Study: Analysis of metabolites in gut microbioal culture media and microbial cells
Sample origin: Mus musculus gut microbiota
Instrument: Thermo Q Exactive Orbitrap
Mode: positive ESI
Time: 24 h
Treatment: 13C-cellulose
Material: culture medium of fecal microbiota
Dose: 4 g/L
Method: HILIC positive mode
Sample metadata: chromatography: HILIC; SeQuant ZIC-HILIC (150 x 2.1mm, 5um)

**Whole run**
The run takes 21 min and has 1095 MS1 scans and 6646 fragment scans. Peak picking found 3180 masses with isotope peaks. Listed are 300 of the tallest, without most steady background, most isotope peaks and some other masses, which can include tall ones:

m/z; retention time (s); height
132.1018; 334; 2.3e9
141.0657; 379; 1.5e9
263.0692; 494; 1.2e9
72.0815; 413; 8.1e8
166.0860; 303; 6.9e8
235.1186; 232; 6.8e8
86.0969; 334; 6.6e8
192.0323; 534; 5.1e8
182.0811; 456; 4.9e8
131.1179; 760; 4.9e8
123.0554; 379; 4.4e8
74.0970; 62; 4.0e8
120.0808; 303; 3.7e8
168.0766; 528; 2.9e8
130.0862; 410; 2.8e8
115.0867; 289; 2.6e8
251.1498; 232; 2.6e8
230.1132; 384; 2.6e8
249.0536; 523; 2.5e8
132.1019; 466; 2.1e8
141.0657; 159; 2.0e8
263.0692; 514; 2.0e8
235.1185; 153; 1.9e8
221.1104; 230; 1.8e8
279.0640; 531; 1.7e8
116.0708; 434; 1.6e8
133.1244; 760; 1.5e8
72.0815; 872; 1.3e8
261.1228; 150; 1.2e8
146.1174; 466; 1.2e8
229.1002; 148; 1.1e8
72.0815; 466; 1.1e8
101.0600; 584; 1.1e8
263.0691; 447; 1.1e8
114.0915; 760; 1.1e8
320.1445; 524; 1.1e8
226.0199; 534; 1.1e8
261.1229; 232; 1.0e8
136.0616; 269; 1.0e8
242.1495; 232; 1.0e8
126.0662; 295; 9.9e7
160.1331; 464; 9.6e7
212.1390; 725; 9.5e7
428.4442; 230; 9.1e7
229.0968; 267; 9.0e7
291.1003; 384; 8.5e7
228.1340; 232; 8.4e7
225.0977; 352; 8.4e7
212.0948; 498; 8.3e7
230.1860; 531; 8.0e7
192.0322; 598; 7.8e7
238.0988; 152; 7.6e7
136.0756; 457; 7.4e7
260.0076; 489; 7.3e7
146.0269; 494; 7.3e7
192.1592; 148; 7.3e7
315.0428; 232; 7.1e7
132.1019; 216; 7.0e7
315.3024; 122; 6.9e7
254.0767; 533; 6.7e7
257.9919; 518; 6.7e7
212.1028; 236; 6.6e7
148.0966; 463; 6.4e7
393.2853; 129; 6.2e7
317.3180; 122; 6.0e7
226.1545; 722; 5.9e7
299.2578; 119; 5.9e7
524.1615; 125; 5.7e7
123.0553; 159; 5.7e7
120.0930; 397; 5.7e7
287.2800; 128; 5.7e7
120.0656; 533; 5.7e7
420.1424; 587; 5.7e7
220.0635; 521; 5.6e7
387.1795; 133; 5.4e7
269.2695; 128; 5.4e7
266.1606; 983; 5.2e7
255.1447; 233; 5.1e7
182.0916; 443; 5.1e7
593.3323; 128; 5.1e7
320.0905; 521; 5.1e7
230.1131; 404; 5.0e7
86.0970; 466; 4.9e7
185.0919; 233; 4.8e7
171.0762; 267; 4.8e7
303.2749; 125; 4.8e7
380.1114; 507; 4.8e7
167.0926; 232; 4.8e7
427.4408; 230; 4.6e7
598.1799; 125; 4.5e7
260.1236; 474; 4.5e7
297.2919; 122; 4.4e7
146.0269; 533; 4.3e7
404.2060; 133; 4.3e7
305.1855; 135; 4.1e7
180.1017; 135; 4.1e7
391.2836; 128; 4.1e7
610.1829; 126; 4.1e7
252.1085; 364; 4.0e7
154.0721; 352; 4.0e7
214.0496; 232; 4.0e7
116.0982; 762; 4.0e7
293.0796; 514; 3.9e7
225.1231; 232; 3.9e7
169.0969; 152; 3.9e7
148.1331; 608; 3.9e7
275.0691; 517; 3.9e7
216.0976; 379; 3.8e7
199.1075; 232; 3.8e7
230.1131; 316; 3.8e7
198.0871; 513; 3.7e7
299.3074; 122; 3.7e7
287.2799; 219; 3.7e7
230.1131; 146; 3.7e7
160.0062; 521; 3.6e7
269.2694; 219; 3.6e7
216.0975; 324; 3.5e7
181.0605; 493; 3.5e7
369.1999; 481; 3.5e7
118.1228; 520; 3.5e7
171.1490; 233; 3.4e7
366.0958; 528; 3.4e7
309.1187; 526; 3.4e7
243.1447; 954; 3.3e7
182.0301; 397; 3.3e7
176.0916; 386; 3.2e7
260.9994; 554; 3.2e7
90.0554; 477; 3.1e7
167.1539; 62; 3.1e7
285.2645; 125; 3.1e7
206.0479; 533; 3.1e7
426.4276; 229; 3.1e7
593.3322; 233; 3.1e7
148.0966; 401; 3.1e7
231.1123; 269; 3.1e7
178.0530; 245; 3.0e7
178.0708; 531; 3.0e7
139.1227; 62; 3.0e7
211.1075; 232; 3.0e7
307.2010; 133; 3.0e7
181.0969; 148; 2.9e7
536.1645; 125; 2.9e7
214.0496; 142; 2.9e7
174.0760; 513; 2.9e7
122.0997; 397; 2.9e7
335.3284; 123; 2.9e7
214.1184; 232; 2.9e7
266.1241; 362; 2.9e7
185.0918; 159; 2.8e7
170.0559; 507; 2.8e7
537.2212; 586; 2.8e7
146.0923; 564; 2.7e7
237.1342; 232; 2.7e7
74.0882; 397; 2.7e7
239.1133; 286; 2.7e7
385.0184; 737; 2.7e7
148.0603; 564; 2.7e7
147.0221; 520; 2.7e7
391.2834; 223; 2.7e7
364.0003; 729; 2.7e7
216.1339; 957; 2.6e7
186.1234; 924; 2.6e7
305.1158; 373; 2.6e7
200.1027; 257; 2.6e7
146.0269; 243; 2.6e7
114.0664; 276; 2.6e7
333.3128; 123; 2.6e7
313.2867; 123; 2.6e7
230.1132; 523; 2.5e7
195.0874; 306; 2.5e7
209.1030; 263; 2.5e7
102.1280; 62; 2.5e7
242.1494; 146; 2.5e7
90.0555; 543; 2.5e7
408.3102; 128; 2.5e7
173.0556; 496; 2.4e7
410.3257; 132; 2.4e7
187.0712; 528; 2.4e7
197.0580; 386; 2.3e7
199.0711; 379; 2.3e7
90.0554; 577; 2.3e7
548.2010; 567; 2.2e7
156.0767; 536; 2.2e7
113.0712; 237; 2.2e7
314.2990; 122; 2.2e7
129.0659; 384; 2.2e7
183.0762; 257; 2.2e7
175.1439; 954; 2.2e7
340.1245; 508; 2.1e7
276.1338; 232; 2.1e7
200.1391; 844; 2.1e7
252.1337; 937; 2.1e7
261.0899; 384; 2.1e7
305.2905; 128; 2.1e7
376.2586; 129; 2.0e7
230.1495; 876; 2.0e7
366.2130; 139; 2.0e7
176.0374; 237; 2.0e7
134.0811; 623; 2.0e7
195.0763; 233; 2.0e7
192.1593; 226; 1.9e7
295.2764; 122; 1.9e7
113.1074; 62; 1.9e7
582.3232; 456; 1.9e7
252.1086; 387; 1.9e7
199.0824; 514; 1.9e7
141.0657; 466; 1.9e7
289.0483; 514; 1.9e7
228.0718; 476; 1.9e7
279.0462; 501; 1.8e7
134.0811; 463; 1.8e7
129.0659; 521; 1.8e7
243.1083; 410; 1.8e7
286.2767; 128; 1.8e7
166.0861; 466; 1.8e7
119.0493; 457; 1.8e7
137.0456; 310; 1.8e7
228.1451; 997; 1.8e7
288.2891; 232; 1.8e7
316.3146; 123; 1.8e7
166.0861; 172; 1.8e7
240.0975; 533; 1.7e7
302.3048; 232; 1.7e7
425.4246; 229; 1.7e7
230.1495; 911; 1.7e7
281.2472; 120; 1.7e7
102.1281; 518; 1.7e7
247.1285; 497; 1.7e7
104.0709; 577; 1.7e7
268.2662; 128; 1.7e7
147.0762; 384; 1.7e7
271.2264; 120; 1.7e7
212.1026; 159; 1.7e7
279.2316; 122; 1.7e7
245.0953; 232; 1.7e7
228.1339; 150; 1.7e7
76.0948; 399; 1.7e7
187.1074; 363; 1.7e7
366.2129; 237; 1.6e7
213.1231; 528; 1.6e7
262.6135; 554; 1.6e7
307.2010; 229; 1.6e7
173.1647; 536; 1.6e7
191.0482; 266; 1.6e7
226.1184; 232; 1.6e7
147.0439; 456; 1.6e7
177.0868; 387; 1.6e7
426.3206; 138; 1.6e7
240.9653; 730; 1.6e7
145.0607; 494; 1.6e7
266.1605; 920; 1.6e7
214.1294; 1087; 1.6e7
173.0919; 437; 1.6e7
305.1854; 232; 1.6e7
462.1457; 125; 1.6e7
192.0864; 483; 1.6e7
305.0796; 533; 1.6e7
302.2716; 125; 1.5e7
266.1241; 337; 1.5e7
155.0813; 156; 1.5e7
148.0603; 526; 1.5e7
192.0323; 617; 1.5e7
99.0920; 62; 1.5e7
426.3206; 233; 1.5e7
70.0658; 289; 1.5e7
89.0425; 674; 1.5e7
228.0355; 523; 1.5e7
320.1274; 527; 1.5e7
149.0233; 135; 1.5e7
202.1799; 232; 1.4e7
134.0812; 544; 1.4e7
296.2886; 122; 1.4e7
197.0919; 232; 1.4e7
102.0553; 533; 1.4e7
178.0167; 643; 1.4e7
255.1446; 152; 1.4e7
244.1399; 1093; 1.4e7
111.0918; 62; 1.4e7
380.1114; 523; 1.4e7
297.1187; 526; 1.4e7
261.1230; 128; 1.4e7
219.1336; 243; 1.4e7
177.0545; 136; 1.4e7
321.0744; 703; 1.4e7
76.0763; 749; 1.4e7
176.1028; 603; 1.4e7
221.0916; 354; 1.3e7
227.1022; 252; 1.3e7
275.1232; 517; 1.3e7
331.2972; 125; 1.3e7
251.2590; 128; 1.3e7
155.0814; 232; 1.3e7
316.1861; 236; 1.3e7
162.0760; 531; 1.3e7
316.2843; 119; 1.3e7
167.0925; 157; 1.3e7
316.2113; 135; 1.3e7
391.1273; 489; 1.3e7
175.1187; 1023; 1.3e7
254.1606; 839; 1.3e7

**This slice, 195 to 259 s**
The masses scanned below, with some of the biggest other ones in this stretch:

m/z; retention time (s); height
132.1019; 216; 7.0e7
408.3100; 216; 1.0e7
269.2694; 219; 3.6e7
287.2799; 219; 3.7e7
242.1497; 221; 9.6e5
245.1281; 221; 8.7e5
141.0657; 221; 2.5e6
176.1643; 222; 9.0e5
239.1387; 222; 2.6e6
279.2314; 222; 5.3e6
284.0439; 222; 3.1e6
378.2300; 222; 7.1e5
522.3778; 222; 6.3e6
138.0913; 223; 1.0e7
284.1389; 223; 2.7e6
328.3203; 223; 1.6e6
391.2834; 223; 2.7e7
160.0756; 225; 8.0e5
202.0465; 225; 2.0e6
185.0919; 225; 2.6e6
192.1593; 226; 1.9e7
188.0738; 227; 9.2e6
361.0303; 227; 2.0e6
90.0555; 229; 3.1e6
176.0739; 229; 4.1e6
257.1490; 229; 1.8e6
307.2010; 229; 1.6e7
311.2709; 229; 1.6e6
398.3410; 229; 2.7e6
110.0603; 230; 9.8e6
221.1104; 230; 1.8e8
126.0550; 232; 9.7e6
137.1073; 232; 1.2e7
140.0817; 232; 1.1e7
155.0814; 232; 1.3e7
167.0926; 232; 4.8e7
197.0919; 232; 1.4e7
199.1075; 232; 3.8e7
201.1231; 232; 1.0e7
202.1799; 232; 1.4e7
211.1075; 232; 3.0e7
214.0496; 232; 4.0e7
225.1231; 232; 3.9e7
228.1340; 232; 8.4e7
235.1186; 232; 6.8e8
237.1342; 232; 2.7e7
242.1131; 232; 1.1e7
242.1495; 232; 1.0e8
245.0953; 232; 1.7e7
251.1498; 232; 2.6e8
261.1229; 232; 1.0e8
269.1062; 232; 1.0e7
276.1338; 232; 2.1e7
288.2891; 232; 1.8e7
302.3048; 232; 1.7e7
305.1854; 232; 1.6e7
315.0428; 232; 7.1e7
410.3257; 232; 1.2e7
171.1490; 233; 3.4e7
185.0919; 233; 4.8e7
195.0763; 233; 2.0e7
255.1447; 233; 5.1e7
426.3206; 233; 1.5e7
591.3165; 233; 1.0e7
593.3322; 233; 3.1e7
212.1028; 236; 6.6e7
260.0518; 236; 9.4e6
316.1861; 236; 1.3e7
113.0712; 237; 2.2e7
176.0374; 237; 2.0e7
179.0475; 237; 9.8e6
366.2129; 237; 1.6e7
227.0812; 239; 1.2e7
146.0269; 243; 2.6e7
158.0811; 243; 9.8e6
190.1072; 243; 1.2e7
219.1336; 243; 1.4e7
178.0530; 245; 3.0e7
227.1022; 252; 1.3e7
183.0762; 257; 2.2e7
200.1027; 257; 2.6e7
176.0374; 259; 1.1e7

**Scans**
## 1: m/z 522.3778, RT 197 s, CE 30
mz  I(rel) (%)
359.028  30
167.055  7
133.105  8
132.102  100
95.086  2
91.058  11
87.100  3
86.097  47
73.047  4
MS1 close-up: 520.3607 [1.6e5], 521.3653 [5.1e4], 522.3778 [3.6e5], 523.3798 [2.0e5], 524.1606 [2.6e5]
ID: Tentative composition C30H52NO6+.
Ranked candidates for C30H51NO6 [M+H]+: CCC(C)C(NC1CCC2(C)C(C1)CC(O)C1C2CC(O)C2(C)C(C(C)CCC(=O)O)CCC12)C(=O)O, p=0.10 | CC(C)CC(NC1CCC2(C)C(C1)CC(O)C1C2CC(O)C2(C)C(C(C)CCC(=O)O)CCC12)C(=O)O, p=0.04 | CC(C)CC(NC(=O)CCC(C)C1CCC2C3C(O)C(O)C4CC(O)CCC4(C)C3CCC12C)C(=O)O (in silico), p=0.03 | something else, p=0.83
Peaks: 86.097 C5H12N+ | 132.102 C6H14NO2+ | 167.055 C5H11O6+

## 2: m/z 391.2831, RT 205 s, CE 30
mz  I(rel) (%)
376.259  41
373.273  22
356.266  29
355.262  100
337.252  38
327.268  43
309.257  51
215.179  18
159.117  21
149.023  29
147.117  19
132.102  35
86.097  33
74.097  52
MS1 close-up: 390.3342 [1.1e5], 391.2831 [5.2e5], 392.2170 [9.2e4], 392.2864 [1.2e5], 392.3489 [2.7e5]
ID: Precursor loses H2O to 373.273, 2 H2O to 355.262, 3 H2O to 337.252, CH2O2 + H2O to 327.268. Fragments with one fitting formula: 159.117 C12H15+, 147.117 C11H15+, 86.097 C5H12N+, 74.097 C4H12N+.

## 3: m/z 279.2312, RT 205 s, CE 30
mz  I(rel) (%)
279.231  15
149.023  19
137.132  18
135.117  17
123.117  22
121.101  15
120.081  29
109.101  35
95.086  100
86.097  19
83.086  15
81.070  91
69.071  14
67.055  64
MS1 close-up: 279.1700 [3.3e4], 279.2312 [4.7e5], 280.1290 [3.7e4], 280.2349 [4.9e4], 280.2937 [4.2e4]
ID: The ion is best explained as C18H31O2+.
Peaks: 67.055 C5H7+ | 69.071 C5H9+ | 81.070 C6H9+ | 83.086 C6H11+ | 95.086 C7H11+ | 109.101 C8H13+ | 121.101 C9H13+ | 123.117 C9H15+ | 135.117 C10H15+ | 137.132 C10H17+ | 279.231 C18H31O2+ (precursor)

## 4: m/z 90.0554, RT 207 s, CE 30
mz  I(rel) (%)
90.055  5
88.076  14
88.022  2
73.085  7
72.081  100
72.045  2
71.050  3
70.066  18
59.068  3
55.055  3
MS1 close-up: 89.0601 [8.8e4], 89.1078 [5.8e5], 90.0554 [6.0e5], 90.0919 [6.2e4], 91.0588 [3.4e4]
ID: Ion formula C3H8NO2+; adduct and structure open. Some main peaks are unassigned, so the spectrum may be mixed.

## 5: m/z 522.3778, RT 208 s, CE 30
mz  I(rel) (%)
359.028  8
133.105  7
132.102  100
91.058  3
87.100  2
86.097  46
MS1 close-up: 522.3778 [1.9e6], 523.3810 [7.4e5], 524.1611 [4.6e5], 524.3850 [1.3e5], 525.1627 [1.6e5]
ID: Tentative composition C30H52NO6+.
Ranked candidates for C30H51NO6 [M+H]+: CCC(C)C(NC1CCC2(C)C(C1)CC(O)C1C2CC(O)C2(C)C(C(C)CCC(=O)O)CCC12)C(=O)O, p=0.10 | CC(C)CC(NC1CCC2(C)C(C1)CC(O)C1C2CC(O)C2(C)C(C(C)CCC(=O)O)CCC12)C(=O)O, p=0.04 | CC(C)CC(NC(=O)CCC(C)C1CCC2C3C(O)C(O)C4CC(O)CCC4(C)C3CCC12C)C(=O)O (in silico), p=0.03 | something else, p=0.83
Peaks: 86.097 C5H12N+ | 132.102 C6H14NO2+

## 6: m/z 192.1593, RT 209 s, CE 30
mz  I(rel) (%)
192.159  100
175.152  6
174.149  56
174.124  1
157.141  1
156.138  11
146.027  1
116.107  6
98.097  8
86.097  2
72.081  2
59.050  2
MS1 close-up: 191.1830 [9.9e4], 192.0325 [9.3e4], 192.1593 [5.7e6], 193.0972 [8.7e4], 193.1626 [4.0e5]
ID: Neutral formula C9H21NO3 ([M+H]+); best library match Triisopropanolamine, SMILES CC(O)CN(CC(C)O)CC(C)O. No standard was run, so an isomer is possible.
Peaks: 59.050 C3H7O+ | 98.097 C6H12N+ | 116.107 C6H14NO+ (C3H8O2 lost) | 156.138 C9H18NO+ (2 H2O lost) | 174.149 C9H20NO2+ (H2O lost) | 192.159 C9H22NO3+ (precursor)

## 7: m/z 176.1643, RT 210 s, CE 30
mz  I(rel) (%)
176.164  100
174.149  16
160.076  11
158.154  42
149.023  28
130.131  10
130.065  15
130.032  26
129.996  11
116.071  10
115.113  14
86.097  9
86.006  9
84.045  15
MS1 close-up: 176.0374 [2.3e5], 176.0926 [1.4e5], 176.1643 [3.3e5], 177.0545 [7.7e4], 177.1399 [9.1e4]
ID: Ion C9H22NO2+, likely [M+H]+ of C9H21NO2; structure open. The spectrum may be mixed.

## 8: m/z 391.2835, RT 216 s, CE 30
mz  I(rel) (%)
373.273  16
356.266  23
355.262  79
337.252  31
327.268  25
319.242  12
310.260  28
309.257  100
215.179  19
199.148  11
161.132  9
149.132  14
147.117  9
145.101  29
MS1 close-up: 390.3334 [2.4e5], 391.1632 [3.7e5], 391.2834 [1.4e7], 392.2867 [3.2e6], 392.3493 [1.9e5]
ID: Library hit: 12-Ketolithocholic acid; C24H38O4; [M+H]+; C1CC2C(CC(=O)C3(C)C(C(C)CCC(=O)O)CCC23)C2(C)CCC(O)CC12. Regioisomers cannot be ruled out by MS2. (Lipids and lipid-like molecules / Steroids and steroid derivatives).
Peaks: 145.101 C11H13+ | 147.117 C11H15+ | 149.132 C11H17+ | 161.132 C12H17+ | 199.148 C15H19+ | 215.179 C16H23+ | 309.257 C23H33+ | 319.242 C24H31+ | 327.268 C23H35O+ (CH2O2 + H2O lost) | 337.252 C24H33O+ (3 H2O lost) | 355.262 C24H35O2+ (2 H2O lost) | 373.273 C24H37O3+ (H2O lost)

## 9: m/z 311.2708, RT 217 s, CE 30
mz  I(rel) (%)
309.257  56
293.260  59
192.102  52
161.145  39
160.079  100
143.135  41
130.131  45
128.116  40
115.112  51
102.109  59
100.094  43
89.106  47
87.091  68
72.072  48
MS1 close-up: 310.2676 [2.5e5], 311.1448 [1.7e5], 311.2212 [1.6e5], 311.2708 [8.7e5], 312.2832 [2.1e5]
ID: Precursor loses H2O to 293.260. Fragments with one fitting formula: 115.112 C7H15O+.

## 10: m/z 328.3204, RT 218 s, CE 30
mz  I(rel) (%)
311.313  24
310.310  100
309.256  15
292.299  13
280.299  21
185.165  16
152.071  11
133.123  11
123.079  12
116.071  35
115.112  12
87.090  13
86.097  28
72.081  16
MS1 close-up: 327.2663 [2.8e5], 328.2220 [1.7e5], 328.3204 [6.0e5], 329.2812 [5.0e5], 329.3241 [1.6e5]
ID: Ion formula C20H42NO2+; adduct and structure open.
Peaks: 72.081 C4H10N+ | 86.097 C5H12N+ | 115.112 C7H15O+ | 116.071 C5H10NO2+ | 133.123 C7H17O2+ | 280.299 C19H38N+ (CH4O2 lost) | 292.299 C20H38N+ (2 H2O lost) | 310.310 C20H40NO+ (H2O lost)

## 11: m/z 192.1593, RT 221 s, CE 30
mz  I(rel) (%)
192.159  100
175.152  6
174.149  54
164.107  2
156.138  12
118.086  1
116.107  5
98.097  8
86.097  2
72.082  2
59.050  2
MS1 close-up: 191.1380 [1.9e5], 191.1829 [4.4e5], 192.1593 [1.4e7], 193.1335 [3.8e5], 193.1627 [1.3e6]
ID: Ion C9H22NO3+, likely [M+H]+ of C9H21NO3; structure open.
Ranked candidates for C9H21NO3 [M+H]+: Triisopropanolamine, CC(O)CN(CC(C)O)CC(C)O, p=0.12 | something else, p=0.88
Peaks: 59.050 C3H7O+ | 98.097 C6H12N+ | 116.107 C6H14NO+ (C3H8O2 lost) | 156.138 C9H18NO+ (2 H2O lost) | 174.149 C9H20NO2+ (H2O lost) | 192.159 C9H22NO3+ (precursor)

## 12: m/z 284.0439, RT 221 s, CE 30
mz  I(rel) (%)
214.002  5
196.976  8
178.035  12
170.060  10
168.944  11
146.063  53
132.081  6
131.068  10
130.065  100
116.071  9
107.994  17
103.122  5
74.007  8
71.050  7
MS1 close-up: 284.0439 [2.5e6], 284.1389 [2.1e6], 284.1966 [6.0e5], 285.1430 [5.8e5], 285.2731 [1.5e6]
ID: Fragments with one fitting formula: 132.081 C9H10N+, 130.065 C9H8N+, 116.071 C5H10NO2+, 71.050 C4H7O+. The spectrum may be mixed.

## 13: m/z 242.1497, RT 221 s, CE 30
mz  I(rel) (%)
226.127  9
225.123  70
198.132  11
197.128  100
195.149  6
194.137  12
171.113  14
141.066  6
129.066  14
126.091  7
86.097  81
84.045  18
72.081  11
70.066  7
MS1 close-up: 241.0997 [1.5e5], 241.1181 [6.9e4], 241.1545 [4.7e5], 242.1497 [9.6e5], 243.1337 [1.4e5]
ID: Ion C11H20N3O3+, likely [M+H]+ of C11H19N3O3; structure open.
Ranked candidates for C11H19N3O3 [M+H]+: CC(C)CC1NC(=O)C(CCC(N)=O)NC1=O, p=0.26 | something else, p=0.74
Peaks: 70.066 C4H8N+ | 72.081 C4H10N+ | 84.045 C4H6NO+ | 86.097 C5H12N+ | 126.091 C7H12NO+ | 129.066 C5H9N2O2+ | 141.066 C6H9N2O2+ | 171.113 C8H15N2O2+ (C3H5NO lost) | 197.128 C10H17N2O2+ (CH3NO lost) | 225.123 C11H17N2O3+ (NH3 lost)

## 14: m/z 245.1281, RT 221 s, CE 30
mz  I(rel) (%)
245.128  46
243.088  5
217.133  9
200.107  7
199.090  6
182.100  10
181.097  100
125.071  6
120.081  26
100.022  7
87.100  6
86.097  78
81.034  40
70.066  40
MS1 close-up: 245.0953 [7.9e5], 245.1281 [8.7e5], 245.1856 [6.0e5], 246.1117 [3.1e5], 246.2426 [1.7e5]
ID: Ion C14H17N2O2+, likely [M+H]+ of C14H16N2O2; structure open.
Ranked candidates for C14H16N2O2 [M+H]+: cyclo(L-Phe-D-Pro), O=C1NC(Cc2ccccc2)C(=O)N2CCCC12, p=0.29 | something else, p=0.71
Peaks: 70.066 C4H8N+ | 81.034 C5H5O+ | 86.097 C5H12N+ | 120.081 C8H10N+ | 125.071 C6H9N2O+ | 181.097 C9H13N2O2+ (C5H4 lost) | 200.107 C13H14NO+ (CH3NO lost) | 217.133 C13H17N2O+ (CO lost) | 245.128 C14H17N2O2+ (precursor)

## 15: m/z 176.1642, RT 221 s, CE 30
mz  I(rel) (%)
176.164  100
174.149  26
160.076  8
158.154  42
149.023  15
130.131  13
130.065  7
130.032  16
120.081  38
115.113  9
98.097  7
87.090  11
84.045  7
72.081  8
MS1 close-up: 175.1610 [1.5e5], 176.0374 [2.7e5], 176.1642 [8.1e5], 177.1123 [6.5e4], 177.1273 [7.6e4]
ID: Ion C9H22NO2+, likely [M+H]+ of C9H21NO2; structure open.

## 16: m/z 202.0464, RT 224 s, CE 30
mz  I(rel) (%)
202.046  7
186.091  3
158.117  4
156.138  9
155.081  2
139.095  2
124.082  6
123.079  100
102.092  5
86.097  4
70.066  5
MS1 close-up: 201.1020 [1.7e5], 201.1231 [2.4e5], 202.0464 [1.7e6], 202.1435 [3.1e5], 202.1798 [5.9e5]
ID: Tentative formulas, best first: C7H12N3S2+, score 0.17.

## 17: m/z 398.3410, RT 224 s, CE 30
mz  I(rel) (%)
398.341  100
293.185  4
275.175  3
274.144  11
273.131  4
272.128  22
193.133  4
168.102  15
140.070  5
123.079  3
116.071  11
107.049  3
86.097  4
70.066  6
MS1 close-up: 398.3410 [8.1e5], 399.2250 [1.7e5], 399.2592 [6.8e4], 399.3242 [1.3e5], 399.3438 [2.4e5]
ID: Tentative composition C27H44NO+. This spectrum alone may not be enough to confirm it.

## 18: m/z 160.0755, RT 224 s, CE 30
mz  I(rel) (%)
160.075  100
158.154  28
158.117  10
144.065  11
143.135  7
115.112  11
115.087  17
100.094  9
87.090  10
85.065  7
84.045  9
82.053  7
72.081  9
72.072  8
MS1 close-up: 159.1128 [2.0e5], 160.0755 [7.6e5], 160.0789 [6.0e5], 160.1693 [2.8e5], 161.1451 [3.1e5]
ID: Tentative composition C10H10NO+. The spectrum may be mixed.

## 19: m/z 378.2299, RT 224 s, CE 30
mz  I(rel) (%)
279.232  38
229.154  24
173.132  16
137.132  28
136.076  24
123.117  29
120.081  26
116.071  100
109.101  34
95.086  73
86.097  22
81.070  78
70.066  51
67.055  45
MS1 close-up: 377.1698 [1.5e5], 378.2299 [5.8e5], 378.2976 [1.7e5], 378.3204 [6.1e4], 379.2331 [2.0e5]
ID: Fragments with one fitting formula: 173.132 C13H17+, 137.132 C10H17+, 123.117 C9H15+, 120.081 C8H10N+, 116.071 C5H10NO2+, 109.101 C8H13+, 95.086 C7H11+, 86.097 C5H12N+, 81.070 C6H9+, 70.066 C4H8N+, 67.055 C5H7+. Tentative formulas, best first: C18H36NO5S+, score 0.23.

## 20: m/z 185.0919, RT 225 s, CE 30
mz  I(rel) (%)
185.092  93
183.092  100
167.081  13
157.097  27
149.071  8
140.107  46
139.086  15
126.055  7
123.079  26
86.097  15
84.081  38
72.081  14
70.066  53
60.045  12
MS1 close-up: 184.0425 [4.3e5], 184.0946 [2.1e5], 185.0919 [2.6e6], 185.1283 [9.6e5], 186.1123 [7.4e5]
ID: Ion formula C8H13N2O3+; adduct and structure open.
Peaks: 60.045 C2H6NO+ | 70.066 C4H8N+ | 72.081 C4H10N+ | 84.081 C5H10N+ | 86.097 C5H12N+ (C3HNO3 lost) | 126.055 C6H8NO2+ (C2H5NO lost) | 139.086 C7H11N2O+ (CH2O2 lost) | 149.071 C8H9N2O+ (2 H2O lost) | 157.097 C7H13N2O2+ (CO lost) | 167.081 C8H11N2O2+ (H2O lost) | 185.092 C8H13N2O3+ (precursor)

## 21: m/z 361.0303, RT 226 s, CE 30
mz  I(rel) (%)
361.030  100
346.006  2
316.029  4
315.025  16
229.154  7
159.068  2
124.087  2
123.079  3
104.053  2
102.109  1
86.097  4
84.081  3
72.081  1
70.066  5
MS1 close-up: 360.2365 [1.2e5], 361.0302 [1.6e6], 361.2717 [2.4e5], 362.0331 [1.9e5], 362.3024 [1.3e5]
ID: Precursor loses CH2O2 to 315.025. Fragments with one fitting formula: 124.087 C6H10N3+, 86.097 C5H12N+, 84.081 C5H10N+, 72.081 C4H10N+, 70.066 C4H8N+.

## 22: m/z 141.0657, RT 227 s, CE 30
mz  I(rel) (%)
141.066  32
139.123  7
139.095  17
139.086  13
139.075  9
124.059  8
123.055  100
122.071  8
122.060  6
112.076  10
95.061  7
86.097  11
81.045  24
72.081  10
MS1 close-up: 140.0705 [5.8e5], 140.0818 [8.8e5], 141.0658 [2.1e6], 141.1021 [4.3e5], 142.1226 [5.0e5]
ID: Ion C6H9N2O2+, likely [M+H]+ of C6H8N2O2; structure open. This scan alone may not settle the call.
Ranked candidates for C6H8N2O2 [M+H]+: imidazole propionate, O=C(O)CCc1c[nH]cn1, p=0.23 | 3-(1H-imidazol-2-yl)propanoic acid, O=C(O)CCc1ncc[nH]1, p=0.04 | something else, p=0.73
Peaks: 81.045 C4H5N2+ (C2H4O2 lost) | 95.061 C5H7N2+ (CH2O2 lost) | 123.055 C6H7N2O+ (H2O lost) | 141.066 C6H9N2O2+ (precursor)

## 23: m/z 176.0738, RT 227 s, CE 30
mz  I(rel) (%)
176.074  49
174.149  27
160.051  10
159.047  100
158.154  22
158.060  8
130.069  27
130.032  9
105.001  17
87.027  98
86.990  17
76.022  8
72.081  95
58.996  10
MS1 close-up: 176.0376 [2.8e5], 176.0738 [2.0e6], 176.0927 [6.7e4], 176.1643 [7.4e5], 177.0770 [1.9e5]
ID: Ion C7H14NO2S+, likely [M+H]+ of C7H13NO2S; structure open.
Peaks: 58.996 C2H3S+ | 72.081 C4H10N+ | 76.022 C2H6NS+ | 86.990 C3H3OS+ (C4H11NO lost) | 87.027 C4H7S+ (C3H7NO2 lost) | 105.001 C3H5O2S+ (C4H9N lost) | 130.032 C5H8NOS+ (C2H6O lost) | 130.069 C6H12NS+ (CH2O2 lost) | 159.047 C7H11O2S+ (NH3 lost) | 176.074 C7H14NO2S+ (precursor)

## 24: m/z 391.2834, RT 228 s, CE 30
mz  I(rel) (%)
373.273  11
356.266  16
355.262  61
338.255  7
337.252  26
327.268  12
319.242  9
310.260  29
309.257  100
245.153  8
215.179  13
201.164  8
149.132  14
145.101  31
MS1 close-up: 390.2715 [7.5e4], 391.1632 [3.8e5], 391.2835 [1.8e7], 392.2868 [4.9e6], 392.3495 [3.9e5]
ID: Level 2: 12-Ketolithocholic acid | C24H38O4 | [M+H]+ | CC(CCC(=O)O)C1CCC2C3CCC4CC(O)CCC4(C)C3CC(=O)C12C Stereochemistry is not determined.
Peaks: 145.101 C11H13+ | 149.132 C11H17+ | 201.164 C15H21+ | 215.179 C16H23+ | 245.153 C16H21O2+ | 309.257 C23H33+ | 319.242 C24H31+ | 327.268 C23H35O+ (CH2O2 + H2O lost) | 337.252 C24H33O+ (3 H2O lost) | 355.262 C24H35O2+ (2 H2O lost) | 373.273 C24H37O3+ (H2O lost)

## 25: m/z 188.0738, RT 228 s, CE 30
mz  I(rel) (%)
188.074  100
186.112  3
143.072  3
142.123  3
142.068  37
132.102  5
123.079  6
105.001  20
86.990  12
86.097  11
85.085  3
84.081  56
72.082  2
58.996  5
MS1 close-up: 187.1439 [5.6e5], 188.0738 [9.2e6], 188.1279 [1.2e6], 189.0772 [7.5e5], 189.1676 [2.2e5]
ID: Ion formula C8H14NO2S+; adduct and structure open. Likely class: Carboxylic acids and derivatives.
Peaks: 58.996 C2H3S+ | 72.082 C4H10N+ | 84.081 C5H10N+ | 86.097 C5H12N+ | 86.990 C3H3OS+ | 105.001 C3H5O2S+ (C5H9N lost) | 142.068 C7H12NS+ (CH2O2 lost) | 188.074 C8H14NO2S+ (precursor)

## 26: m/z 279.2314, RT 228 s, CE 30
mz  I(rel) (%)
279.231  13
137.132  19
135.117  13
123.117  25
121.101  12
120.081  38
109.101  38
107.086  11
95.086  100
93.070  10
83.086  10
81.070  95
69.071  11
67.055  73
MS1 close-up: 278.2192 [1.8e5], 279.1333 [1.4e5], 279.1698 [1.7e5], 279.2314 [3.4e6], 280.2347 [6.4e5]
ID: Tentative formulas, best first: C18H31O2+, score 0.92. Under C18H31O2+: assigned product ions: 137.132 C10H17+, 135.117 C10H15+, 123.117 C9H15+, 121.101 C9H13+, 109.101 C8H13+, 107.086 C8H11+, 95.086 C7H11+, 93.070 C7H9+, 83.086 C6H11+, 81.070 C6H9+, 69.071 C5H9+, 67.055 C5H7+.

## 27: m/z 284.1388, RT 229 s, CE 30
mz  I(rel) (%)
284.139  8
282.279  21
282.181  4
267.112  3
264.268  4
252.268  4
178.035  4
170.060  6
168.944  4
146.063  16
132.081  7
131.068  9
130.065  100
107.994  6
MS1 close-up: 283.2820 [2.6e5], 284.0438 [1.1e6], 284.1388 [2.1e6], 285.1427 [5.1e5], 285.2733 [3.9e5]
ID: [M+H]+ of C16H17N3O2; a weak lead is cyclo(L-Trp-L-Pro), O=C1NC(Cc2c[nH]c3ccccc23)C(=O)N2CCCC12 or something close to it.
Ranked candidates for C16H17N3O2 [M+H]+: cyclo(L-Trp-L-Pro), O=C1NC(Cc2c[nH]c3ccccc23)C(=O)N2CCCC12, p=0.31 | something else, p=0.69
Peaks: 130.065 C9H8N+ | 132.081 C9H10N+ | 170.060 C11H8NO+ | 284.139 C16H18N3O2+ (precursor)

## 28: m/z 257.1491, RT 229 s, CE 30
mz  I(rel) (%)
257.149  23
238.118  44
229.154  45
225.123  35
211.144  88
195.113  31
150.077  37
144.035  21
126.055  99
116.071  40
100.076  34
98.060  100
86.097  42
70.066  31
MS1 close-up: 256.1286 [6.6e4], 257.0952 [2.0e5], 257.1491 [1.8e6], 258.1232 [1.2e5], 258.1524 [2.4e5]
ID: Ion C12H21N2O4+, likely [M+H]+ of C12H20N2O4; structure open.
Peaks: 70.066 C4H8N+ | 86.097 C5H12N+ | 98.060 C5H8NO+ | 100.076 C5H10NO+ | 116.071 C5H10NO2+ | 126.055 C6H8NO2+ | 150.077 C5H12NO4+ | 195.113 C10H15N2O2+ (C2H6O2 lost) | 211.144 C11H19N2O2+ (CH2O2 lost) | 225.123 C11H17N2O3+ (CH4O lost) | 229.154 C11H21N2O3+ (CO lost) | 257.149 C12H21N2O4+ (precursor)

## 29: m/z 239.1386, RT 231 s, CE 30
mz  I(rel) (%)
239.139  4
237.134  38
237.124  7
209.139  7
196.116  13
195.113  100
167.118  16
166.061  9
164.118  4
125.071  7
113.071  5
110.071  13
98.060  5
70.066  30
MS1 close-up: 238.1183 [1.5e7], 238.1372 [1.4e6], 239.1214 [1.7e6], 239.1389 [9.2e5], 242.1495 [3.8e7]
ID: Ion formula C12H19N2O3+; adduct and structure open.
Peaks: 70.066 C4H8N+ | 98.060 C5H8NO+ | 113.071 C5H9N2O+ | 125.071 C6H9N2O+ | 167.118 C9H15N2O+ (C3H4O2 lost) | 195.113 C10H15N2O2+ (C2H4O lost) | 239.139 C12H19N2O3+ (precursor)

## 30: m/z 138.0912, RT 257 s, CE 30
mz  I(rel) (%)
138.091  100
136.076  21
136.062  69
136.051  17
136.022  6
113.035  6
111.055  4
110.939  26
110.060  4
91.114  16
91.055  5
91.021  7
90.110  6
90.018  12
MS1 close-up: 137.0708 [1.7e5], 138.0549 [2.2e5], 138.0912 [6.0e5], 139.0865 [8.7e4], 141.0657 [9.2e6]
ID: Tentative composition C8H12NO+.

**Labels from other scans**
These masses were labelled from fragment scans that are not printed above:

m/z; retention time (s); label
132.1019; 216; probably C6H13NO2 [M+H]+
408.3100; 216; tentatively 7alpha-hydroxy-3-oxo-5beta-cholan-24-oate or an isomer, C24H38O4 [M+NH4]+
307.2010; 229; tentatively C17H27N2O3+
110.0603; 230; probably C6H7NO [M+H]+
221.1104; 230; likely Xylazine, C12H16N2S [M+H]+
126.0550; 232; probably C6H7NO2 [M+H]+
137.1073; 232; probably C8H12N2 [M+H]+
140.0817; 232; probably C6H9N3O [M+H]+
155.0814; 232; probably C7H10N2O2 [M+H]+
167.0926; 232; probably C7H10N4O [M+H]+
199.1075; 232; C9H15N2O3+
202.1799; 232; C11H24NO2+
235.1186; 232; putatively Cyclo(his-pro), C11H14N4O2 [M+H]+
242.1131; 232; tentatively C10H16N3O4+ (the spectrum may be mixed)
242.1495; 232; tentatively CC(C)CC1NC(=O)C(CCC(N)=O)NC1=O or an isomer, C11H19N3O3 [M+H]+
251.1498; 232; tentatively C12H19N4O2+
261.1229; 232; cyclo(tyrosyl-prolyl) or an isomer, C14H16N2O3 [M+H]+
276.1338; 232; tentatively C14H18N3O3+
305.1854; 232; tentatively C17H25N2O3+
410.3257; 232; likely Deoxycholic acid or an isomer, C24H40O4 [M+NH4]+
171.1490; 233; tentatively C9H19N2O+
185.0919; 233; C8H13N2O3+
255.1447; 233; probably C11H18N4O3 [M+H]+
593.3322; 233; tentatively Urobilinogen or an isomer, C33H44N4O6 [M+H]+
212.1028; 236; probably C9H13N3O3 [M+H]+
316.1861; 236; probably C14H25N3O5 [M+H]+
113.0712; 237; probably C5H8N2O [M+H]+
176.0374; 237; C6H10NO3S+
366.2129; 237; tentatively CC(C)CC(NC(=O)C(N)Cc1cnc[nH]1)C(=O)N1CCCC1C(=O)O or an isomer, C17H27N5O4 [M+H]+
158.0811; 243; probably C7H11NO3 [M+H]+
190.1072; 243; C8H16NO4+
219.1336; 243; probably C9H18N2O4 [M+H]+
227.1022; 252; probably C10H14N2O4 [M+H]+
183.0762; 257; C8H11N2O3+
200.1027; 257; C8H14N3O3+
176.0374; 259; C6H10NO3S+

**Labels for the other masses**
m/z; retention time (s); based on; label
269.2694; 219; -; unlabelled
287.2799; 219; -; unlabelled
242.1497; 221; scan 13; probably C11H19N3O3 [M+H]+
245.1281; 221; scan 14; probably C14H16N2O2 [M+H]+
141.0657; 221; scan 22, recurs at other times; probably C6H8N2O2 [M+H]+ (perhaps background, or a peak's tail)
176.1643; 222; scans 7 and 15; probably C9H21NO2 [M+H]+ (the spectrum may be mixed)
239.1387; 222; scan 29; C12H19N2O3+
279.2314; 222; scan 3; C18H31O2+
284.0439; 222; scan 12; unlabelled
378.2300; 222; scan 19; unlabelled
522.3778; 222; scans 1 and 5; tentatively C30H52NO6+
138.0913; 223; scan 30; tentatively C8H12NO+
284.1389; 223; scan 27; tentatively cyclo(L-Trp-L-Pro) or an isomer, C16H17N3O2 [M+H]+
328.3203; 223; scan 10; C20H42NO2+
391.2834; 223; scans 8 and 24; putatively 12-Ketolithocholic acid, C24H38O4 [M+H]+
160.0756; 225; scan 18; tentatively C10H10NO+ (the spectrum may be mixed)
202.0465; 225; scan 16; unlabelled
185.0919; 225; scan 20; C8H13N2O3+
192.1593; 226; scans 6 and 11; putatively Triisopropanolamine, C9H21NO3 [M+H]+, usually a lab contaminant
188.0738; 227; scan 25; C8H14NO2S+
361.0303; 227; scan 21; unlabelled
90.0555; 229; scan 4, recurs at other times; probably C3H8NO2+ (the spectrum may be mixed) (perhaps background, or a peak's tail)
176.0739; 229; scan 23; probably C7H13NO2S [M+H]+
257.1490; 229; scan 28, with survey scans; probably an isotope peak of 255.1447, and not the ion that its scan alone suggests
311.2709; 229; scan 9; unlabelled
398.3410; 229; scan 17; tentatively C27H44NO+
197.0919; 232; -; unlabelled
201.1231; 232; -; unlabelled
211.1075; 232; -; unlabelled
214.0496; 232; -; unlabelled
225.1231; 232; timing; probably [M+H-NH3]+ of the molecule that gives 242.1495 (tentatively CC(C)CC1NC(=O)C(CCC(N)=O)NC1=O or an isomer)
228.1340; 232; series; probably a PEG-type polymer or detergent, one of a series 44.026 Da apart in neutral mass
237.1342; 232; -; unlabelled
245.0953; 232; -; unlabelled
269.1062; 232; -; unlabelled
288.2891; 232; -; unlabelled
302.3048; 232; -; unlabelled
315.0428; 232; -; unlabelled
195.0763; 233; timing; probably [M+H-NH3]+ of the molecule that gives 212.1028 (C9H13N3O3)
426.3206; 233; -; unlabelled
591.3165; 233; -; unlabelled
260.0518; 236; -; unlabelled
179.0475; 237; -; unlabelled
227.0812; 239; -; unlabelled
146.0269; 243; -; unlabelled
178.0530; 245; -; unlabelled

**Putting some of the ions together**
- At 232 s, 2 masses probably come from one molecule, tentatively CC(C)CC1NC(=O)C(CCC(N)=O)NC1=O or an isomer (C11H19N3O3): 242.1495 [M+H]+ and 225.1231 [M+H-NH3]+.
- At 236 s, 2 masses probably come from one molecule, C9H13N3O3: 212.1028 [M+H]+ and 195.0763 [M+H-NH3]+.